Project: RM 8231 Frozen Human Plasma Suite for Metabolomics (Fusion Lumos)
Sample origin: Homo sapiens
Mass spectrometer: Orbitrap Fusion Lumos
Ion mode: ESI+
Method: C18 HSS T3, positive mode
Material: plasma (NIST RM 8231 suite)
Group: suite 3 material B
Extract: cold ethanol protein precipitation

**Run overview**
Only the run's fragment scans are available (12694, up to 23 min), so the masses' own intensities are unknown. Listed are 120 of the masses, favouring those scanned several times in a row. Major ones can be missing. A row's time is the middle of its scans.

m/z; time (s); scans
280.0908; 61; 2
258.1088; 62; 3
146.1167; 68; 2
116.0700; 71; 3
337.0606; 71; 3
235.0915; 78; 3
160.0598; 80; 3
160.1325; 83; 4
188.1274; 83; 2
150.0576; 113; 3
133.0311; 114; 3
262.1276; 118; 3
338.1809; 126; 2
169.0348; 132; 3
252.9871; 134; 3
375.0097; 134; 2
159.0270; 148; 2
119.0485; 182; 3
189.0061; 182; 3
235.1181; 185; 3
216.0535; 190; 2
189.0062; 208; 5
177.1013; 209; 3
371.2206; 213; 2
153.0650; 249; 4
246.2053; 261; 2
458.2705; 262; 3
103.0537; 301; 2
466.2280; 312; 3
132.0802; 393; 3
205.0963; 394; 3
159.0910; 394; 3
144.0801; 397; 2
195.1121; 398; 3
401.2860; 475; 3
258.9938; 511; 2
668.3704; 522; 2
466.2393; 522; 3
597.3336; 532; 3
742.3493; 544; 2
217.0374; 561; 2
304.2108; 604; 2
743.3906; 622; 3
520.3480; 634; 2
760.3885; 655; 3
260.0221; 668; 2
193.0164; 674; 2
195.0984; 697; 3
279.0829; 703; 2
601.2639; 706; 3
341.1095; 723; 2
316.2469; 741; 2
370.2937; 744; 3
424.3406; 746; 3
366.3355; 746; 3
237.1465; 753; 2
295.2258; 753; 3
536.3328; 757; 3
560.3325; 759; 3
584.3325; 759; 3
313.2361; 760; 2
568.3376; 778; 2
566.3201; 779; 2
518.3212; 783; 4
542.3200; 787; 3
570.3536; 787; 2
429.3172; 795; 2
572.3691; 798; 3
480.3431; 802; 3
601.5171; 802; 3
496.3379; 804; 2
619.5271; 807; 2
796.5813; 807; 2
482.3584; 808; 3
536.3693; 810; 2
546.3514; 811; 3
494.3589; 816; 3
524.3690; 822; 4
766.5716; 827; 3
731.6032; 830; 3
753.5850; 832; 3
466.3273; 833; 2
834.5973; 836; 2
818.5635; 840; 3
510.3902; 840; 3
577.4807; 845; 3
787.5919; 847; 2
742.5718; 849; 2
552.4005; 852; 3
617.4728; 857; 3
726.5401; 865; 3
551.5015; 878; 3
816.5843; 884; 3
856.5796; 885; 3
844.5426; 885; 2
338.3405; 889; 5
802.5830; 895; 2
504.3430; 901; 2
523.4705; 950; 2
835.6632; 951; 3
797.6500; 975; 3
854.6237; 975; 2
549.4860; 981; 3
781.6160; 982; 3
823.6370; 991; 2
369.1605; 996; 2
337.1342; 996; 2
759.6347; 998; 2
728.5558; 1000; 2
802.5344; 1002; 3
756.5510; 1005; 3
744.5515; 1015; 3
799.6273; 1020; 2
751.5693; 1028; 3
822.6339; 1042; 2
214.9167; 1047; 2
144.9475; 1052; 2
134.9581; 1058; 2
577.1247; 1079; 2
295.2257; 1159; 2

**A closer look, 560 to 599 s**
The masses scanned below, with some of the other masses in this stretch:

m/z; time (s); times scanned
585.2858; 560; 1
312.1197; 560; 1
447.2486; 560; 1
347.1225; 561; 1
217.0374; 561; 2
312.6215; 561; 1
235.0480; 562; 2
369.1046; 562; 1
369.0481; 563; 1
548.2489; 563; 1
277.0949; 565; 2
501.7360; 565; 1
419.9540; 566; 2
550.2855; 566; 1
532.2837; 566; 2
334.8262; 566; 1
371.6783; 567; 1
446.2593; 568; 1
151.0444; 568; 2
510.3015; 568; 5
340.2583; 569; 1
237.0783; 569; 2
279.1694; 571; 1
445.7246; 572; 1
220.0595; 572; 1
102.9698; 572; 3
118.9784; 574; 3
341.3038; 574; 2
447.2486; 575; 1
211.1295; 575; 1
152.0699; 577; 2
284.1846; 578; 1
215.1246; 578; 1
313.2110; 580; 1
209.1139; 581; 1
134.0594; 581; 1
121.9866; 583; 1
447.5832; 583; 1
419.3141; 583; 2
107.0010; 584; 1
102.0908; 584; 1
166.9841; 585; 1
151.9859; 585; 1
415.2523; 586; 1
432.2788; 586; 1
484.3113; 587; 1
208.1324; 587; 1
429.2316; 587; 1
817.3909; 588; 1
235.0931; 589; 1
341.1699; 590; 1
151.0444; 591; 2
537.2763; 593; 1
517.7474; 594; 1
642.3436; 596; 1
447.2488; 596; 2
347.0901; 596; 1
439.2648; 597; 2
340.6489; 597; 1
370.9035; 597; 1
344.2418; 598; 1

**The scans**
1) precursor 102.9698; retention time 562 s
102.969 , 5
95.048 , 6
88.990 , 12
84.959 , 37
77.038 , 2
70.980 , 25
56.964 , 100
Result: Reads as calcium adduct ion (CaCH3O3+). Confidence 0.91.

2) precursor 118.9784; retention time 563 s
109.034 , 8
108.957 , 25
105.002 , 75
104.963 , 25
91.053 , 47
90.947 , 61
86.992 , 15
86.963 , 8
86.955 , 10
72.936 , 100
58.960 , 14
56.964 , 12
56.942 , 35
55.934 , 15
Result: Reads as iron adduct ion (FeC2H7O2+). Confidence 0.97.

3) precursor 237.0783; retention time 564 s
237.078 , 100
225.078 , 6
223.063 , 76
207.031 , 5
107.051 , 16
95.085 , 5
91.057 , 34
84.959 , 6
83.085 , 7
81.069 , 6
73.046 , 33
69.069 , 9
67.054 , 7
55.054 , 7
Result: Reads as siloxane background ion. Confidence 0.95.

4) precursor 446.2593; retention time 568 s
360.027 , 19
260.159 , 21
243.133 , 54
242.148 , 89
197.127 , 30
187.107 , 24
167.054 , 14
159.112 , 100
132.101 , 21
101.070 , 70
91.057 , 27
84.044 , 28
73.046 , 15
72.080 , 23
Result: Assigned product ions: 242.148 C11H20N3O3+, 159.112 C7H15N2O2+. Likely formula C19H35N5O7 ([M+H]+, ion C19H36N5O7+). Confidence 0.97. Class: Carboxylic acids and derivatives.
Ranked candidates for C19H35N5O7 [M+H]+:
  CC(C)CC(NC(=O)C(CCC(N)=O)NC(=O)C(NC(=O)C(N)CO)C(C)C)C(=O)O (in silico): 11%
  something else: 89%

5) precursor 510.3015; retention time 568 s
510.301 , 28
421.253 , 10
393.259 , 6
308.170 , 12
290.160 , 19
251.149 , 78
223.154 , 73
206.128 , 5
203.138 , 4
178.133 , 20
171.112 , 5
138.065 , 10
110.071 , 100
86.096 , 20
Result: [M+H]+ of C23H39N7O6; a weak lead is CC(C)CC(NC(=O)CNC(=O)C(CC(C)C)NC(=O)C(N)Cc1cnc[nH]1)C(=O)NC(C)C(=O)O or something close to it. Confidence 0.52. Class: Polypeptides.
Ranked candidates for C23H39N7O6 [M+H]+:
  CC(C)CC(NC(=O)CNC(=O)C(CC(C)C)NC(=O)C(N)Cc1cnc[nH]1)C(=O)NC(C)C(=O)O: 32%
  CCC(C)C(NC(=O)C(N)Cc1cnc[nH]1)C(=O)NCC(=O)NC(CC(C)C)C(=O)NC(C)C(=O)O (in silico): 3%
  something else: 65%

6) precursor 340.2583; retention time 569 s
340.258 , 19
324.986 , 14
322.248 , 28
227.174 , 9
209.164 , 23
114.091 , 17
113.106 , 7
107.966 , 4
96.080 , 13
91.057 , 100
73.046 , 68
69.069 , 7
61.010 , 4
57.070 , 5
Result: Best ion formula, uncertain: C18H34N3O3+. The call may need more than this one scan. Some main peaks are unassigned, so the spectrum may be mixed.

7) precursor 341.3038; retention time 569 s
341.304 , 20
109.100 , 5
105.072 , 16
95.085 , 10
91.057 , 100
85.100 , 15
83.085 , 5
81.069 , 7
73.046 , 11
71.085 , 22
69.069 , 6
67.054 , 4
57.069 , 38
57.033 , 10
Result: Fragment formulas: 95.085 C7H11+, 85.100 C6H13+, 81.069 C6H9+, 71.085 C5H11+, 57.069 C4H9+, 57.033 C3H5O+. Composition C21H41O3+; not identified further. Some main peaks are unassigned, so the spectrum may be mixed.

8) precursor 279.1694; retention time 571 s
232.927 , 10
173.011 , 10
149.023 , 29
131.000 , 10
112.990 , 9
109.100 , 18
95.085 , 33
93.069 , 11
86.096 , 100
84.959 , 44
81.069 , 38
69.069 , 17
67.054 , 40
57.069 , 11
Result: Peaks explained: 86.096 C5H12N+, 67.054 C5H7+. Likely formula C15H22N2O3 ([M+H]+, ion C15H23N2O3+). Confidence 0.99. Class: Carboxylic acids and derivatives.

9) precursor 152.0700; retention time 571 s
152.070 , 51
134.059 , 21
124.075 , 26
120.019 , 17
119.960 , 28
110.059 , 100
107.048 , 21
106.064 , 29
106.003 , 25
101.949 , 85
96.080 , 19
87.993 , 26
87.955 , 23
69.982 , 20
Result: Composition C8H10NO2+; not identified further. Confidence 0.97.

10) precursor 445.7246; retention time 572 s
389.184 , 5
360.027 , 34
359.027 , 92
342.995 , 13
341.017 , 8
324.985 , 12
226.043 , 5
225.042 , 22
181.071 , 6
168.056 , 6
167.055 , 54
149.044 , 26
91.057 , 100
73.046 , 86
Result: Reads as siloxane background ion. Confidence 0.95.

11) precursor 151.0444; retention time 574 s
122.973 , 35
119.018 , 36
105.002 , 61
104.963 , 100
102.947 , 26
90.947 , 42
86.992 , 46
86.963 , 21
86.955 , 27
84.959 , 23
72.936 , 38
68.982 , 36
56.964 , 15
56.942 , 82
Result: Losses from the precursor: CH4O to 119.018, C2H6O to 105.002.

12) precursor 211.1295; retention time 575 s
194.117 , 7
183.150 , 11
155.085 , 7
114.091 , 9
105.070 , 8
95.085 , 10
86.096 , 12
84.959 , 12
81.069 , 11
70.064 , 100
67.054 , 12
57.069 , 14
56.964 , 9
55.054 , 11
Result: Small ions: 86.096 C5H12N+, 57.069 C4H9+, 55.054 C4H7+.

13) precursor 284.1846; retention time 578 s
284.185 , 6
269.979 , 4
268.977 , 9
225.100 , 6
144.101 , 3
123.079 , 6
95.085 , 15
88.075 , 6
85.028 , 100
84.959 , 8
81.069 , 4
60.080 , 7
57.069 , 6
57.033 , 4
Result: Assigned product ions: 123.079 C8H11O+, 95.085 C7H11+, 85.028 C4H5O2+, 60.080 C3H10N+. Composition C15H26NO4+; not identified further. Confidence 1.00. Class: Fatty Acyls.

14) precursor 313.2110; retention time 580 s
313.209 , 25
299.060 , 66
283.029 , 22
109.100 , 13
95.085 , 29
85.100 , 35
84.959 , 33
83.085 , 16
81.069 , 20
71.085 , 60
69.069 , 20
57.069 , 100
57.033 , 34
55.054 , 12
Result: Best ion formula, uncertain: C16H29N2O4+. Confidence 0.74.

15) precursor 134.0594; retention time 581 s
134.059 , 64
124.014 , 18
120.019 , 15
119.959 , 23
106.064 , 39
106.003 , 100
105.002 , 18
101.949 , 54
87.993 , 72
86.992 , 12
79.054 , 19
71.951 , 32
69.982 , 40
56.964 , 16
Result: Losses from the precursor: CO to 106.064. Composition C8H8NO+; not identified further. Another ion of the same compound would help confirm this. Some main peaks are unassigned, so the spectrum may be mixed.

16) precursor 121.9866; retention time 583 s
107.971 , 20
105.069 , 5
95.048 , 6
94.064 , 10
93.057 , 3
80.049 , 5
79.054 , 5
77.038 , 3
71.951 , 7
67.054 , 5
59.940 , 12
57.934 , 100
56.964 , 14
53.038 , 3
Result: No confident match or formula.

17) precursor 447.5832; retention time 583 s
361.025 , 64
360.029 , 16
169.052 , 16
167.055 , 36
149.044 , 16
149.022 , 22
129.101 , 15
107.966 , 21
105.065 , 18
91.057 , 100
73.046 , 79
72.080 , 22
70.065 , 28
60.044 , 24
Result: Small ions: 167.055 C6H7N4O2+, 105.065 C3H9N2O2+, 72.080 C4H10N+, 70.065 C4H8N+, 60.044 C2H6NO+.

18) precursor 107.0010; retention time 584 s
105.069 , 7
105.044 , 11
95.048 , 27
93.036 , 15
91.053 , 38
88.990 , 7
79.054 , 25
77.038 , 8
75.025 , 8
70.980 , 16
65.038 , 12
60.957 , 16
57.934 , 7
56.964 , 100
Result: Losses from the precursor: 2 H2O to 70.980.

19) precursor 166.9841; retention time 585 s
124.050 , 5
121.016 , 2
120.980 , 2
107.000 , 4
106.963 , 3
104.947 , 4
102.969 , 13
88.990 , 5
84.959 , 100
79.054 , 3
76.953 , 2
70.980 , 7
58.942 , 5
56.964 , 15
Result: Reads as inorganic or metal-containing ion. Confidence 0.80.

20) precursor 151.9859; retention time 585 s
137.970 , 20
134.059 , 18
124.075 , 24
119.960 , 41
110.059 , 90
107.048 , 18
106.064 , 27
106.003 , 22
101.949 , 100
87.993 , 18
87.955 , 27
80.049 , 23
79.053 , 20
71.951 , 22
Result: Losses from the precursor: CH4O to 119.960.

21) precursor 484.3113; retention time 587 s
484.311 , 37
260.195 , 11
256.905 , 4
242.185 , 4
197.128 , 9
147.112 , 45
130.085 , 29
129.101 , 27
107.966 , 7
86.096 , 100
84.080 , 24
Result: Fragments: 147.112 C6H15N2O2+, 86.096 C5H12N+. Composition C23H42N5O6+; not identified further. Confidence 0.98.

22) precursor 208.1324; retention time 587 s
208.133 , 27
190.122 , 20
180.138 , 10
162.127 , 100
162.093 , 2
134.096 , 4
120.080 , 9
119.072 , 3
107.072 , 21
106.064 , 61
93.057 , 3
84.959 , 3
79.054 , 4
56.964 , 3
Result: Assigned ions: 190.122 C12H16NO+, 180.138 C11H18NO+, 162.127 C11H16N+, 106.064 C7H8N+. Composition C12H18NO2+; not identified further. Confidence 1.00.

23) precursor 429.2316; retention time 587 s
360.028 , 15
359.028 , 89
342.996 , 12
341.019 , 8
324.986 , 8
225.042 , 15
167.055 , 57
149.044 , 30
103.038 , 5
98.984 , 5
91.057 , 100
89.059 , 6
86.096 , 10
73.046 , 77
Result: Reads as siloxane background ion. Confidence 0.95.

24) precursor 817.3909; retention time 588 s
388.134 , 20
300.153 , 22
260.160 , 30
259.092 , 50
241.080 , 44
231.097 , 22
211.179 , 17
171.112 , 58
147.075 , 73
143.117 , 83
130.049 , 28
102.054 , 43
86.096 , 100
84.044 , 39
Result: Small ions: 171.112 C8H15N2O2+, 147.075 C5H11N2O3+, 143.117 C7H15N2O+, 102.054 C4H8NO2+, 86.096 C5H12N+.

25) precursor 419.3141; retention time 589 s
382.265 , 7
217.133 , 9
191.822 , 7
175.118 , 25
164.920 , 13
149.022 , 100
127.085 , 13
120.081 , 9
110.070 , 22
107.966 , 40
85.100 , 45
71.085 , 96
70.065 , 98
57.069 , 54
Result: Small ions: 110.070 C5H8N3+, 85.100 C6H13+, 71.085 C5H11+, 70.065 C4H8N+, 57.069 C4H9+.

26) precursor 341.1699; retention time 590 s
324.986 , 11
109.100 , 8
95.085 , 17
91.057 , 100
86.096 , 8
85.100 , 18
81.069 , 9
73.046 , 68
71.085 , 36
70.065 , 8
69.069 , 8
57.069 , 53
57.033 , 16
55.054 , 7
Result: Small ions: 95.085 C7H11+, 85.100 C6H13+, 71.085 C5H11+, 57.069 C4H9+, 57.033 C3H5O+.

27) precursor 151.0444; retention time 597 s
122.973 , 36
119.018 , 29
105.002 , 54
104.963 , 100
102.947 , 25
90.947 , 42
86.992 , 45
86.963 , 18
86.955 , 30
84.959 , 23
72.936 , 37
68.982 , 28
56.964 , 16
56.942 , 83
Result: Losses from the precursor: CH4O to 119.018, C2H6O to 105.002.

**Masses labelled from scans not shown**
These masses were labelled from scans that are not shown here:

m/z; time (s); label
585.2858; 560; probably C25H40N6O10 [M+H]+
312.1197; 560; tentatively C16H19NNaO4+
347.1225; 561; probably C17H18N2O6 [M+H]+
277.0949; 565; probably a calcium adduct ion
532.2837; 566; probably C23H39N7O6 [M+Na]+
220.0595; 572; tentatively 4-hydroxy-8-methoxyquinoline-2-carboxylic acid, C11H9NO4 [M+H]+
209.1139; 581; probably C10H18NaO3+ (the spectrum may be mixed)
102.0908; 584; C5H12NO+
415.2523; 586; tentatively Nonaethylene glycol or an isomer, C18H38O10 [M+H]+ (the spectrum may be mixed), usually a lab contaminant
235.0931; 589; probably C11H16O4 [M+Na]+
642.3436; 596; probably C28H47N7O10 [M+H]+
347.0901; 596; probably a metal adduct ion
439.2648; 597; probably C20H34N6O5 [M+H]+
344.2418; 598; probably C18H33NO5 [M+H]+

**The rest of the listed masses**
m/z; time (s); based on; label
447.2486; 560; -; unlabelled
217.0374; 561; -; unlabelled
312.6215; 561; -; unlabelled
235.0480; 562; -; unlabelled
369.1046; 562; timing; probably [M+Na]+ of the molecule that gives 347.1225 (C17H18N2O6)
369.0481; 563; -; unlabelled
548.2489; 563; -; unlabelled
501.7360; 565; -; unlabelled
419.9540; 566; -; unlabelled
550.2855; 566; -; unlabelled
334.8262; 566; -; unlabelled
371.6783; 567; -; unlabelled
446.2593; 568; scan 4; probably C19H35N5O7 [M+H]+
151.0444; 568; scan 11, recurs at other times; unlabelled (perhaps background, or a peak's tail)
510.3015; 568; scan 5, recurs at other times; tentatively CC(C)CC(NC(=O)CNC(=O)C(CC(C)C)NC(=O)C(N)Cc1cnc[nH]1)C(=O)NC(C)C(=O)O or an isomer, C23H39N7O6 [M+H]+ (perhaps background, or a peak's tail)
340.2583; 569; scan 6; tentatively C18H34N3O3+ (the spectrum may be mixed)
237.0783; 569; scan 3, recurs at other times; probably a siloxane background ion (perhaps background, or a peak's tail)
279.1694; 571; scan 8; probably C15H22N2O3 [M+H]+
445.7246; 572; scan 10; probably a siloxane background ion
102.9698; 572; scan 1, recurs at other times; probably a calcium adduct ion (perhaps background, or a peak's tail)
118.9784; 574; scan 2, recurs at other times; probably an iron adduct ion (perhaps background, or a peak's tail)
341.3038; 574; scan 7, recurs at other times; probably C21H41O3+ (the spectrum may be mixed) (perhaps background, or a peak's tail)
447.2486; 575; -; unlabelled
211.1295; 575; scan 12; unlabelled
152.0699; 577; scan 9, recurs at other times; C8H10NO2+ (perhaps background, or a peak's tail)
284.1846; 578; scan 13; C15H26NO4+
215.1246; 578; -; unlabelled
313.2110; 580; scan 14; tentatively C16H29N2O4+
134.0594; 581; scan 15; probably C8H8NO+ (the spectrum may be mixed)
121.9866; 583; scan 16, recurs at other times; unlabelled (perhaps background, or a peak's tail)
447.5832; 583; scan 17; unlabelled
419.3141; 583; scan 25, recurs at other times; unlabelled (perhaps background, or a peak's tail)
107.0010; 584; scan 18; unlabelled
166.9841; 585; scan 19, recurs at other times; probably an inorganic or metal-containing ion (perhaps background, or a peak's tail)
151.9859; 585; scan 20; unlabelled
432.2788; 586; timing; probably [M+NH4]+ of the molecule that gives 415.2523 (tentatively Nonaethylene glycol or an isomer), usually a lab contaminant
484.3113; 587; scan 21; C23H42N5O6+
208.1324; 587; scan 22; C12H18NO2+
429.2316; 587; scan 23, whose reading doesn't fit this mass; unlabelled
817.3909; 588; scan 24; unlabelled
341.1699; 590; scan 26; unlabelled
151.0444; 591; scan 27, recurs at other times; unlabelled (perhaps background, or a peak's tail)
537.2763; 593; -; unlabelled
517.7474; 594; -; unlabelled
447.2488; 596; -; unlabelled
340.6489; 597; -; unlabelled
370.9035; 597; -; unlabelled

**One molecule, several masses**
- At 561 s, 2 masses probably come from one molecule, C17H18N2O6: 347.1225 [M+H]+ and 369.1046 [M+Na]+.
- At 586 s, 2 masses probably come from one molecule, tentatively Nonaethylene glycol or an isomer (C18H38O10), usually a lab contaminant: 415.2523 [M+H]+ and 432.2788 [M+NH4]+.